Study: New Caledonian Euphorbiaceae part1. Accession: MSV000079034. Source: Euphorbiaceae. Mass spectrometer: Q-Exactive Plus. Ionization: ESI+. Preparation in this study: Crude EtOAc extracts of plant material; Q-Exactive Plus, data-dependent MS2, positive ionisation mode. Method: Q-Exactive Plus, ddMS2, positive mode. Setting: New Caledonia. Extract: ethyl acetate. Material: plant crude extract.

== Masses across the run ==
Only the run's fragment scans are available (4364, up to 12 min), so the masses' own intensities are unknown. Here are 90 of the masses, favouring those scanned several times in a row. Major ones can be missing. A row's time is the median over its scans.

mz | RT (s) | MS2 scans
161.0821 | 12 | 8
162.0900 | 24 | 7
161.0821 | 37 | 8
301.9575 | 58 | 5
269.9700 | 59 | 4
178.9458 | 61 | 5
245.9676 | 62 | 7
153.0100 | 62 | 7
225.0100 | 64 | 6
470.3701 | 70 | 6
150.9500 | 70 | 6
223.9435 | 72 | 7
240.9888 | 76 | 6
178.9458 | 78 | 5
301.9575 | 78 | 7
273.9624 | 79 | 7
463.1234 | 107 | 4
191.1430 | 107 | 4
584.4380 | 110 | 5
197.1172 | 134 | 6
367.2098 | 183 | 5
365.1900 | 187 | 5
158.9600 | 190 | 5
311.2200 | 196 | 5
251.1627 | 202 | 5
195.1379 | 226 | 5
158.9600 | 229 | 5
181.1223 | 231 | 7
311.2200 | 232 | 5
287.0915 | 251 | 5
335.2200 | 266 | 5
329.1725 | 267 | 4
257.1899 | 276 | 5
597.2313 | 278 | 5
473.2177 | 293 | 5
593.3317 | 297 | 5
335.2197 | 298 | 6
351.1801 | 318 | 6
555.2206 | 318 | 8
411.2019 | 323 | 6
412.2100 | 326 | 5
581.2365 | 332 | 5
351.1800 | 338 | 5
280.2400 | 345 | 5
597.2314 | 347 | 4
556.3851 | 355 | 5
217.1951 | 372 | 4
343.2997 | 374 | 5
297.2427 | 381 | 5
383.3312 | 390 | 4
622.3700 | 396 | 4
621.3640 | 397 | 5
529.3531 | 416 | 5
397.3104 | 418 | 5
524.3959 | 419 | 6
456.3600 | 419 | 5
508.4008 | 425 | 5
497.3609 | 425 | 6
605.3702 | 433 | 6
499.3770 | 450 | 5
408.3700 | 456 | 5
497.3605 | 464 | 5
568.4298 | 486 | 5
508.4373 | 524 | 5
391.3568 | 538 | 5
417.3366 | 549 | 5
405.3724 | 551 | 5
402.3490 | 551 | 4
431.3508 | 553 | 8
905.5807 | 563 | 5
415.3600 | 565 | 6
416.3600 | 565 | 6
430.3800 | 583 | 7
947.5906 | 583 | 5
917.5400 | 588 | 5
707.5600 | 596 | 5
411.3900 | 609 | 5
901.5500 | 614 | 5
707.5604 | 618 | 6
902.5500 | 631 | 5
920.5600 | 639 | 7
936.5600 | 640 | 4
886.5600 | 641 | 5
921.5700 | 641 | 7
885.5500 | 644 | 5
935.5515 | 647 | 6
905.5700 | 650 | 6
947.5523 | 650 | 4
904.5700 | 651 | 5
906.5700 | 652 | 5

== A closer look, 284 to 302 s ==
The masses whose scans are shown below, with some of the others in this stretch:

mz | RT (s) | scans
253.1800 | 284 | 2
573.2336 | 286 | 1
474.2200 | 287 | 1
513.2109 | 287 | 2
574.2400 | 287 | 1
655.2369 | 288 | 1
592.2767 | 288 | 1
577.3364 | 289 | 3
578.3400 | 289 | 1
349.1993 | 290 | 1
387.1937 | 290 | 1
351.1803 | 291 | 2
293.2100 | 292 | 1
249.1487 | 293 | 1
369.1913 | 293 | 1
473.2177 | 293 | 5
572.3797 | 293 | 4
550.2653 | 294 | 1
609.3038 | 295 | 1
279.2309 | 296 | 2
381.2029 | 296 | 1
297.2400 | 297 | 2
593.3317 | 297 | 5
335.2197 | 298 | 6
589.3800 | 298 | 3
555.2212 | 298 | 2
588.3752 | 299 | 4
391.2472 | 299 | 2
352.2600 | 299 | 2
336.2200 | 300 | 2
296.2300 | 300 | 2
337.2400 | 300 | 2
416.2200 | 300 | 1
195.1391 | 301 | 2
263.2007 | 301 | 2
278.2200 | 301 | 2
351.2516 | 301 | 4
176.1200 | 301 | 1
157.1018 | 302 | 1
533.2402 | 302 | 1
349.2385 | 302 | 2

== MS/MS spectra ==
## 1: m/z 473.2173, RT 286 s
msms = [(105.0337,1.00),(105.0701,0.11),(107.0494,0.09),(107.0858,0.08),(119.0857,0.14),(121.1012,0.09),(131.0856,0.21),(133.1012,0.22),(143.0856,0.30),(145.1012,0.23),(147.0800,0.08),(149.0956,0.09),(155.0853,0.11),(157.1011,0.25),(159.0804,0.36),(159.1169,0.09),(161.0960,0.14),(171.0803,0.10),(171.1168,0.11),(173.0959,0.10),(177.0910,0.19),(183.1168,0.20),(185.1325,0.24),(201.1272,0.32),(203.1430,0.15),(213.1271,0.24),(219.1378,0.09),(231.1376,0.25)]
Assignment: Small ions: 171.1168 C13H15+, 157.1011 C12H13+, 155.0853 C12H11+, 143.0856 C11H11+, 131.0856 C10H11+, 119.0857 C9H11+, 107.0858 C8H11+, 105.0701 C8H9+. Formula: undetermined. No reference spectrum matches.

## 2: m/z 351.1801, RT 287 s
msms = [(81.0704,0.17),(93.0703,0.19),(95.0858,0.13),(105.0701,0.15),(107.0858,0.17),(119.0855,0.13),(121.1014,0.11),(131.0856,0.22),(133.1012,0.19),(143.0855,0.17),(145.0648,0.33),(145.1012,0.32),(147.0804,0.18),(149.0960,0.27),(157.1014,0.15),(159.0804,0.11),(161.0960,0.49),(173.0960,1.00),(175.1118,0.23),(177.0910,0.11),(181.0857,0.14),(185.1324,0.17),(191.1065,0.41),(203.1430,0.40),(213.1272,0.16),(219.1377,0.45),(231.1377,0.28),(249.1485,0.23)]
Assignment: Small ions: 157.1014 C12H13+, 143.0855 C11H11+, 131.0856 C10H11+, 119.0855 C9H11+, 107.0858 C8H11+, 105.0701 C8H9+, 95.0858 C7H11+, 93.0703 C7H9+, 81.0704 C6H9+. Formula: undetermined. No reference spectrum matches.

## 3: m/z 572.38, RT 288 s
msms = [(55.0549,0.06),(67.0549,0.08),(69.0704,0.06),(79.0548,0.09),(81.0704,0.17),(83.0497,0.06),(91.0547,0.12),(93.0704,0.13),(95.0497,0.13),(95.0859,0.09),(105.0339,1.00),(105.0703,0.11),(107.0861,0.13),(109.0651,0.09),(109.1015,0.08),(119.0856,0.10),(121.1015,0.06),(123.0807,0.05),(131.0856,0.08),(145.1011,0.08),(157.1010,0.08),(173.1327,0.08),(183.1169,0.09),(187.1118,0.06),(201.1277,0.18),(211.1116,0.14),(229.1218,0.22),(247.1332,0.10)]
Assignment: Small ions: 173.1327 C13H17+, 157.1010 C12H13+, 131.0856 C10H11+, 119.0856 C9H11+, 109.1015 C8H13+, 107.0861 C8H11+, 105.0703 C8H9+, 95.0859 C7H11+, 93.0704 C7H9+, 91.0547 C7H7+, 81.0704 C6H9+, 79.0548 C6H7+, 69.0704 C5H9+, 67.0549 C5H7+, 55.0549 C4H7+. Formula: undetermined. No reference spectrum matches.

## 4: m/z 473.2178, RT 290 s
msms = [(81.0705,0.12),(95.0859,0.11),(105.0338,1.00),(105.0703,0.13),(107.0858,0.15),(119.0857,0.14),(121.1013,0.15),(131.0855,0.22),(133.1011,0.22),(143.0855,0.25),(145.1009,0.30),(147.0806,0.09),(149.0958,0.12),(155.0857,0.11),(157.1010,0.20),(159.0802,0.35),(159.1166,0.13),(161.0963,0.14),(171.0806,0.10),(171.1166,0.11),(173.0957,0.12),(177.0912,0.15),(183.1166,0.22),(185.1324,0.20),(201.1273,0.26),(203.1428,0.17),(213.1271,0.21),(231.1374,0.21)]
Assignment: Small ions: 171.1166 C13H15+, 157.1010 C12H13+, 155.0857 C12H11+, 143.0855 C11H11+, 131.0855 C10H11+, 119.0857 C9H11+, 107.0858 C8H11+, 105.0703 C8H9+, 95.0859 C7H11+, 81.0705 C6H9+. Formula: undetermined. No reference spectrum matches.

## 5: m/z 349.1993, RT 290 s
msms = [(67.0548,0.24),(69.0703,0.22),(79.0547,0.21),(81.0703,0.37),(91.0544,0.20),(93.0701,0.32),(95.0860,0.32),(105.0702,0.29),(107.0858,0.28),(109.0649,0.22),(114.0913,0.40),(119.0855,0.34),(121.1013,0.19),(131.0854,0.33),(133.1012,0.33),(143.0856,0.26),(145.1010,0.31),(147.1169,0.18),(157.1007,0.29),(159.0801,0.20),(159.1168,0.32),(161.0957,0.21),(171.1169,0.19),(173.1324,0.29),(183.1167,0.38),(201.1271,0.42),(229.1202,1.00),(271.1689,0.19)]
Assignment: Small ions: 173.1324 C13H17+, 171.1169 C13H15+, 143.0856 C11H11+, 131.0854 C10H11+, 119.0855 C9H11+, 107.0858 C8H11+, 105.0702 C8H9+, 95.0860 C7H11+, 93.0701 C7H9+, 91.0544 C7H7+, 81.0703 C6H9+, 79.0547 C6H7+, 69.0703 C5H9+, 67.0548 C5H7+. Possible markers: 91.0544 (benzyl or tropylium). Formula: undetermined. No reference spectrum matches.

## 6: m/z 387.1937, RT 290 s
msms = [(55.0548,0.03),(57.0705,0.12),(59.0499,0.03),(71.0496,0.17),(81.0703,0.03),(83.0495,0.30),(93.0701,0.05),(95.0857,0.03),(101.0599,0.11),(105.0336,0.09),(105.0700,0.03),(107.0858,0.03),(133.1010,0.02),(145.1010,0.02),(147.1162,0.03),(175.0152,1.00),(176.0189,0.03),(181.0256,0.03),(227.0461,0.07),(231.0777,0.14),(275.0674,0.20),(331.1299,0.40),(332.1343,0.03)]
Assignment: Small ions: 93.0701 C7H9+, 57.0705 C4H9+. Formula: undetermined. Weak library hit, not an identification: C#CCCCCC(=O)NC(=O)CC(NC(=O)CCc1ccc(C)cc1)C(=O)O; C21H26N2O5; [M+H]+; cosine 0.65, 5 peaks.

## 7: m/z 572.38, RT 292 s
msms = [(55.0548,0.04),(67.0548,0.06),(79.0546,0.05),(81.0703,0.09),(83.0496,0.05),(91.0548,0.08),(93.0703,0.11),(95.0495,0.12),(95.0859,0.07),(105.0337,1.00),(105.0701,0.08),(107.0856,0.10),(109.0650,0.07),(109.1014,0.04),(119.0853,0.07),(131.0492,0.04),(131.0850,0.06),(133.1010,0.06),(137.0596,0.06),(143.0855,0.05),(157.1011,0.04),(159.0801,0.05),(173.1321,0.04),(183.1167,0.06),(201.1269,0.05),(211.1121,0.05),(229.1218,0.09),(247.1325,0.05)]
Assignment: Small ions: 119.0853 C9H11+, 107.0856 C8H11+, 105.0701 C8H9+, 95.0859 C7H11+, 93.0703 C7H9+, 91.0548 C7H7+, 81.0703 C6H9+, 79.0546 C6H7+, 67.0548 C5H7+. Formula: undetermined. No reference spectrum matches.

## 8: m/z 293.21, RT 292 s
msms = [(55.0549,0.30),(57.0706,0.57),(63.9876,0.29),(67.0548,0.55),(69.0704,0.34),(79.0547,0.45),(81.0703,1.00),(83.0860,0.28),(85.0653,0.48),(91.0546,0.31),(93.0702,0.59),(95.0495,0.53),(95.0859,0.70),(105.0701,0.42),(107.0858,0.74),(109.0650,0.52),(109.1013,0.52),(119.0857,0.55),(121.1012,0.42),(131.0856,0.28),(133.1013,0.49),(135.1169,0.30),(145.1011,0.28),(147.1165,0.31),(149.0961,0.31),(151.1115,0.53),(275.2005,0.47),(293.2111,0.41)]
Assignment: Lipid FA 18:3;O2 (C18H30O4, [M+H-H2O]+), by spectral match. Belongs to fatty acid.
Peak formulas, by exact mass: 293.2111 precursor | 275.2005 C18H27O2+ loss of H2O | 151.1115 C10H15O+ | 149.0961 C10H13O+ | 131.0856 C10H11+ | 119.0857 C9H11+ | 109.1013 C8H13+ | 109.0650 C7H9O+ | 107.0858 C8H11+ | 105.0701 C8H9+ | 95.0859 C7H11+ | 95.0495 C6H7O+ | 93.0702 C7H9+ | 91.0546 C7H7+ | 85.0653 C5H9O+ | 83.0860 C6H11+ | 81.0703 C6H9+ | 79.0547 C6H7+ | 69.0704 C5H9+ | 67.0548 C5H7+ | 55.0549 C4H7+

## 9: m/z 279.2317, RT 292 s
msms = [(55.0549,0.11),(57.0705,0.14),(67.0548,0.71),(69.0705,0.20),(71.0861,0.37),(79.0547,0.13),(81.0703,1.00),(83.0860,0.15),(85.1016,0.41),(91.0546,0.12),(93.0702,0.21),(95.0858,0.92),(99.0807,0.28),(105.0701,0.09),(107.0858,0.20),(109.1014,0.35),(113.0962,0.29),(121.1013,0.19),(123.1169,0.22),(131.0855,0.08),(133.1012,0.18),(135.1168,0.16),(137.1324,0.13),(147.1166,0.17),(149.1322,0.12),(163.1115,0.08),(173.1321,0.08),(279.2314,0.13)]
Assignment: Lipid FA 18:2;O (C18H32O3, [M+H-H2O]+), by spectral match. Class: fatty acid.
Peak formulas, by exact mass: 279.2314 precursor | 163.1115 C11H15O+ | 149.1322 C11H17+ | 137.1324 C10H17+ | 131.0855 C10H11+ | 123.1169 C9H15+ | 113.0962 C7H13O+ | 109.1014 C8H13+ | 107.0858 C8H11+ | 105.0701 C8H9+ | 99.0807 C6H11O+ | 95.0858 C7H11+ | 93.0702 C7H9+ | 91.0546 C7H7+ | 85.1016 C6H13+ | 83.0860 C6H11+ | 81.0703 C6H9+ | 79.0547 C6H7+ | 71.0861 C5H11+ | 69.0705 C5H9+ | 67.0548 C5H7+ | 57.0705 C4H9+ | 55.0549 C4H7+

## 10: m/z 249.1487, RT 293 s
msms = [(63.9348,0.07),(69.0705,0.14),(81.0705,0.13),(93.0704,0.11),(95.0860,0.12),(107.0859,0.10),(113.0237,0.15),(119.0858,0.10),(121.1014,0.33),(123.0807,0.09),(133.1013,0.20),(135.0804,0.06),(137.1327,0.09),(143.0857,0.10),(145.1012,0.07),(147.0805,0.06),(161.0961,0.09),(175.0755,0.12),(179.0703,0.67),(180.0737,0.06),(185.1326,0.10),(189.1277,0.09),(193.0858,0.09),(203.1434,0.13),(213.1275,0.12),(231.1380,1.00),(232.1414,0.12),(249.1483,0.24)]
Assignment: Level 3: C15H20O3 | [M+H]+ | parthenolide or isomer | C=C1C(=O)OC2C1CCC(C)=CCCC1(C)OC21 The isomer Haageanolide (C=C1C(=O)OC2C=C(C)CCC=C(C)C(O)CC12) fits about as well. Class: Prenol lipids.
Peak formulas, by exact mass: 249.1483 precursor | 231.1380 C15H19O2+ loss of H2O | 213.1275 C15H17O+ loss of 2 H2O | 203.1434 C14H19O+ loss of CH2O2 | 189.1277 C13H17O+ loss of C2H4O2 | 185.1326 C14H17+ loss of CH2O2 + H2O | 175.0755 C11H11O2+ loss of C4H10O | 161.0961 C11H13O+ loss of C4H8O2 | 147.0805 C10H11O+ | 143.0857 C11H11+ | 123.0807 C8H11O+ | 119.0858 C9H11+ | 107.0859 C8H11+ | 95.0860 C7H11+ | 93.0704 C7H9+ | 81.0705 C6H9+ | 69.0705 C5H9+

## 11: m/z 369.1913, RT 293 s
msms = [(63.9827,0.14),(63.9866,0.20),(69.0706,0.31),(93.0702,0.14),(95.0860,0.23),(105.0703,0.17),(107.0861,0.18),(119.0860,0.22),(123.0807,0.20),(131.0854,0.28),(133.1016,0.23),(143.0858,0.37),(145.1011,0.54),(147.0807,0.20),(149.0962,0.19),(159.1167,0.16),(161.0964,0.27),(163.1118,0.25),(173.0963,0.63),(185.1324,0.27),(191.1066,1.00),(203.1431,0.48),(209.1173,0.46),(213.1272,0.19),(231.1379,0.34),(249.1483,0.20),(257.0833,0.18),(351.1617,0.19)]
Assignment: Small ions: 143.0858 C11H11+, 131.0854 C10H11+, 119.0860 C9H11+, 107.0861 C8H11+, 105.0703 C8H9+, 95.0860 C7H11+, 93.0702 C7H9+, 69.0706 C5H9+. Formula: undetermined. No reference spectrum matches.

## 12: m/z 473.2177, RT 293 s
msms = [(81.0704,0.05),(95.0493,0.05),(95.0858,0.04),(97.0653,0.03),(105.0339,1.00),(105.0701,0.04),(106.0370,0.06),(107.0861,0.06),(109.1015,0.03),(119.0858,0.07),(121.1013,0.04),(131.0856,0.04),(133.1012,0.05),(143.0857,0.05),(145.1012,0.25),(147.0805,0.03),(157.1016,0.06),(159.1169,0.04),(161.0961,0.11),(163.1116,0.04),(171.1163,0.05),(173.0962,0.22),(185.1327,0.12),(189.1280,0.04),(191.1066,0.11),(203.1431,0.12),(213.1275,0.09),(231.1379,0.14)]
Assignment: Small ions: 157.1016 C12H13+, 143.0857 C11H11+, 119.0858 C9H11+, 107.0861 C8H11+. Formula: undetermined. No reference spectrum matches.

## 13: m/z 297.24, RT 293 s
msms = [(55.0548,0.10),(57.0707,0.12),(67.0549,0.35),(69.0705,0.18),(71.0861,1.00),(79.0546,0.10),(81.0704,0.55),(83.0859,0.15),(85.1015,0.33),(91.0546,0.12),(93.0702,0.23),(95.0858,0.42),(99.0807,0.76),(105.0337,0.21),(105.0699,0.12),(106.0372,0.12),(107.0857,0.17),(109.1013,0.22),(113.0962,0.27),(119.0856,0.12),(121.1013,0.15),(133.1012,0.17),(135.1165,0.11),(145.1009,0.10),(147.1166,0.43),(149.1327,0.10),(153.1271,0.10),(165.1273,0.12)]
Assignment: FA 18:1;O2, C18H34O4, [M+H-H2O]+ (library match). (fatty acid).
Peak formulas, by exact mass: 165.1273 C11H17O+ | 153.1271 C10H17O+ | 149.1327 C11H17+ | 119.0856 C9H11+ | 113.0962 C7H13O+ | 109.1013 C8H13+ | 107.0857 C8H11+ | 105.0699 C8H9+ | 99.0807 C6H11O+ | 95.0858 C7H11+ | 93.0702 C7H9+ | 91.0546 C7H7+ | 85.1015 C6H13+ | 83.0859 C6H11+ | 81.0704 C6H9+ | 79.0546 C6H7+ | 71.0861 C5H11+ | 69.0705 C5H9+ | 67.0549 C5H7+ | 57.0707 C4H9+ | 55.0548 C4H7+

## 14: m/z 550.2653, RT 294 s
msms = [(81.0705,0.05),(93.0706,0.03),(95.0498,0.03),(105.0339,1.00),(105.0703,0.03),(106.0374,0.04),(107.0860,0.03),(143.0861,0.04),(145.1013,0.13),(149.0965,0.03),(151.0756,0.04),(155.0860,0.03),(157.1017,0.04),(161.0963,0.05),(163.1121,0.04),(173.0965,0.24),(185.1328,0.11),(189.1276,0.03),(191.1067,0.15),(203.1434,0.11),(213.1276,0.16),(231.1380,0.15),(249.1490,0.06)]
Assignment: Formula: undetermined. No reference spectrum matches.

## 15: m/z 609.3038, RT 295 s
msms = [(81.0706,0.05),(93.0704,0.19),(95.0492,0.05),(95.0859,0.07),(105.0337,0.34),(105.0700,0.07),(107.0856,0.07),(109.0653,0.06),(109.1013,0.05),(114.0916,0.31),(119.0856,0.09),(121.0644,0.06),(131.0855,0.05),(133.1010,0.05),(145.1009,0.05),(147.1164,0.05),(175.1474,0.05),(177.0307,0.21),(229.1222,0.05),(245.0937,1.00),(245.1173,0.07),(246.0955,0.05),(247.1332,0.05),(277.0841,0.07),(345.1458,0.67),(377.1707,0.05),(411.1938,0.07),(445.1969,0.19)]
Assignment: Small ions: 119.0856 C9H11+, 107.0856 C8H11+, 105.0700 C8H9+, 95.0859 C7H11+, 93.0704 C7H9+, 81.0706 C6H9+. Formula: undetermined. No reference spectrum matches.

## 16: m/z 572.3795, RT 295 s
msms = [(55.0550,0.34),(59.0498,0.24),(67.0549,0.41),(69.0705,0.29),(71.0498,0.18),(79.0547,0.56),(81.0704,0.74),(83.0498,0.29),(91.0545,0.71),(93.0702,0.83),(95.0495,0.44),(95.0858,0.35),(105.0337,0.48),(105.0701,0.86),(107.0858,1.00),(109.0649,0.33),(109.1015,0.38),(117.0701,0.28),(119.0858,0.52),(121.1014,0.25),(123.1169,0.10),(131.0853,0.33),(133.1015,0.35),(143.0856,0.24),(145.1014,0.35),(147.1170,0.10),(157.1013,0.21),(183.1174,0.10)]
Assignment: Small ions: 157.1013 C12H13+, 143.0856 C11H11+, 131.0853 C10H11+, 123.1169 C9H15+, 119.0858 C9H11+, 117.0701 C9H9+, 109.1015 C8H13+, 107.0858 C8H11+, 105.0701 C8H9+, 95.0858 C7H11+, 93.0702 C7H9+, 91.0545 C7H7+, 83.0498 C5H7O+, 81.0704 C6H9+, 79.0547 C6H7+, 71.0498 C4H7O+, 69.0705 C5H9+, 67.0549 C5H7+, 59.0498 C3H7O+, 55.0550 C4H7+. Possible markers: 91.0545 (benzyl or tropylium). Formula: undetermined. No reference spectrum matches.

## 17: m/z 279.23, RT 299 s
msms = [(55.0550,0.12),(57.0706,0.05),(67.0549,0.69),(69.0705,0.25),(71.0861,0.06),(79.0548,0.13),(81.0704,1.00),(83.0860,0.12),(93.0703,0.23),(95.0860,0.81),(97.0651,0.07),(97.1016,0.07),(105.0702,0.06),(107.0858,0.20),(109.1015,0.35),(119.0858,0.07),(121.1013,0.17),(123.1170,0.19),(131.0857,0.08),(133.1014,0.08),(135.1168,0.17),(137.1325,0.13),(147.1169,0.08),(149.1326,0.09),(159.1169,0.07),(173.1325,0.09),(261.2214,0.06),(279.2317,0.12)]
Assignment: C18H32O3, seen as [M+H-H2O]+: FA 18:2;O. Compound class: fatty acid.
Peak formulas, by exact mass: 279.2317 precursor | 261.2214 C18H29O+ loss of H2O | 149.1326 C11H17+ | 137.1325 C10H17+ | 131.0857 C10H11+ | 123.1170 C9H15+ | 119.0858 C9H11+ | 109.1015 C8H13+ | 107.0858 C8H11+ | 105.0702 C8H9+ | 97.1016 C7H13+ | 97.0651 C6H9O+ | 95.0860 C7H11+ | 93.0703 C7H9+ | 83.0860 C6H11+ | 81.0704 C6H9+ | 79.0548 C6H7+ | 71.0861 C5H11+ | 69.0705 C5H9+ | 67.0549 C5H7+ | 57.0706 C4H9+ | 55.0550 C4H7+

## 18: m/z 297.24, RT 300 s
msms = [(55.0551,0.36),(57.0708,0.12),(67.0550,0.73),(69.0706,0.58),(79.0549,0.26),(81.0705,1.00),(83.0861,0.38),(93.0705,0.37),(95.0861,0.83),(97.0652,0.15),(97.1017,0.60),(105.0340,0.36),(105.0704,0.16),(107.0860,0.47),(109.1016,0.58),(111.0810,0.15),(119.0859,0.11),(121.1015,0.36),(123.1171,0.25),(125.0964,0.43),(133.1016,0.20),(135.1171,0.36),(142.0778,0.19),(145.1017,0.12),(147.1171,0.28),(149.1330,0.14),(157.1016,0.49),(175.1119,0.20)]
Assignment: Lipid FA 18:2;O (C18H32O3, [M+H]+), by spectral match. Class: fatty acid.
Peak formulas, by exact mass: 149.1330 C11H17+ | 125.0964 C8H13O+ | 123.1171 C9H15+ | 119.0859 C9H11+ | 111.0810 C7H11O+ | 109.1016 C8H13+ | 107.0860 C8H11+ | 105.0704 C8H9+ | 97.1017 C7H13+ | 97.0652 C6H9O+ | 95.0861 C7H11+ | 93.0705 C7H9+ | 83.0861 C6H11+ | 81.0705 C6H9+ | 79.0549 C6H7+ | 69.0706 C5H9+ | 67.0550 C5H7+ | 57.0708 C4H9+ | 55.0551 C4H7+

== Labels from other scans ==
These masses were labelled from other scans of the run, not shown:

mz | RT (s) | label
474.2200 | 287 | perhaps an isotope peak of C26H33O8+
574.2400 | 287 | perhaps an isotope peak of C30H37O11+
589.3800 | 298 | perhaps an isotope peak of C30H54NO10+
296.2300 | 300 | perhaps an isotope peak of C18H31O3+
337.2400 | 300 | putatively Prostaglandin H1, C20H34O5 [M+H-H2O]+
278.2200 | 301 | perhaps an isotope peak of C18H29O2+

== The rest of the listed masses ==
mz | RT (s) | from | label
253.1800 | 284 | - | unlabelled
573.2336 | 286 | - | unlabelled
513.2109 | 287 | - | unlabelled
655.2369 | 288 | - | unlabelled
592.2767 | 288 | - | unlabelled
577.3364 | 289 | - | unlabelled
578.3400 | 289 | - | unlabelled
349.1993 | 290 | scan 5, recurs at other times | unlabelled (perhaps background, or a peak's tail)
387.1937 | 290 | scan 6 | unlabelled
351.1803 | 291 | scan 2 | unlabelled
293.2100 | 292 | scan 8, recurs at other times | putatively FA 18:3;O2, C18H30O4 [M+H-H2O]+ (perhaps background, or a peak's tail)
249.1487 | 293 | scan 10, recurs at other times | tentatively parthenolide or an isomer, C15H20O3 [M+H]+ (perhaps background, or a peak's tail)
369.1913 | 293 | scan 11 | unlabelled
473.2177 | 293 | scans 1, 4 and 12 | unlabelled
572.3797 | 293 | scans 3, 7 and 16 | unlabelled
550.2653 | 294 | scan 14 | unlabelled
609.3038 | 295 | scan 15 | unlabelled
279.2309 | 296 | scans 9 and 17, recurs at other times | putatively FA 18:2;O, C18H32O3 [M+H-H2O]+ (perhaps background, or a peak's tail)
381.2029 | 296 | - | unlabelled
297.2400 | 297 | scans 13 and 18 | putatively FA 18:1;O2, C18H34O4 [M+H-H2O]+
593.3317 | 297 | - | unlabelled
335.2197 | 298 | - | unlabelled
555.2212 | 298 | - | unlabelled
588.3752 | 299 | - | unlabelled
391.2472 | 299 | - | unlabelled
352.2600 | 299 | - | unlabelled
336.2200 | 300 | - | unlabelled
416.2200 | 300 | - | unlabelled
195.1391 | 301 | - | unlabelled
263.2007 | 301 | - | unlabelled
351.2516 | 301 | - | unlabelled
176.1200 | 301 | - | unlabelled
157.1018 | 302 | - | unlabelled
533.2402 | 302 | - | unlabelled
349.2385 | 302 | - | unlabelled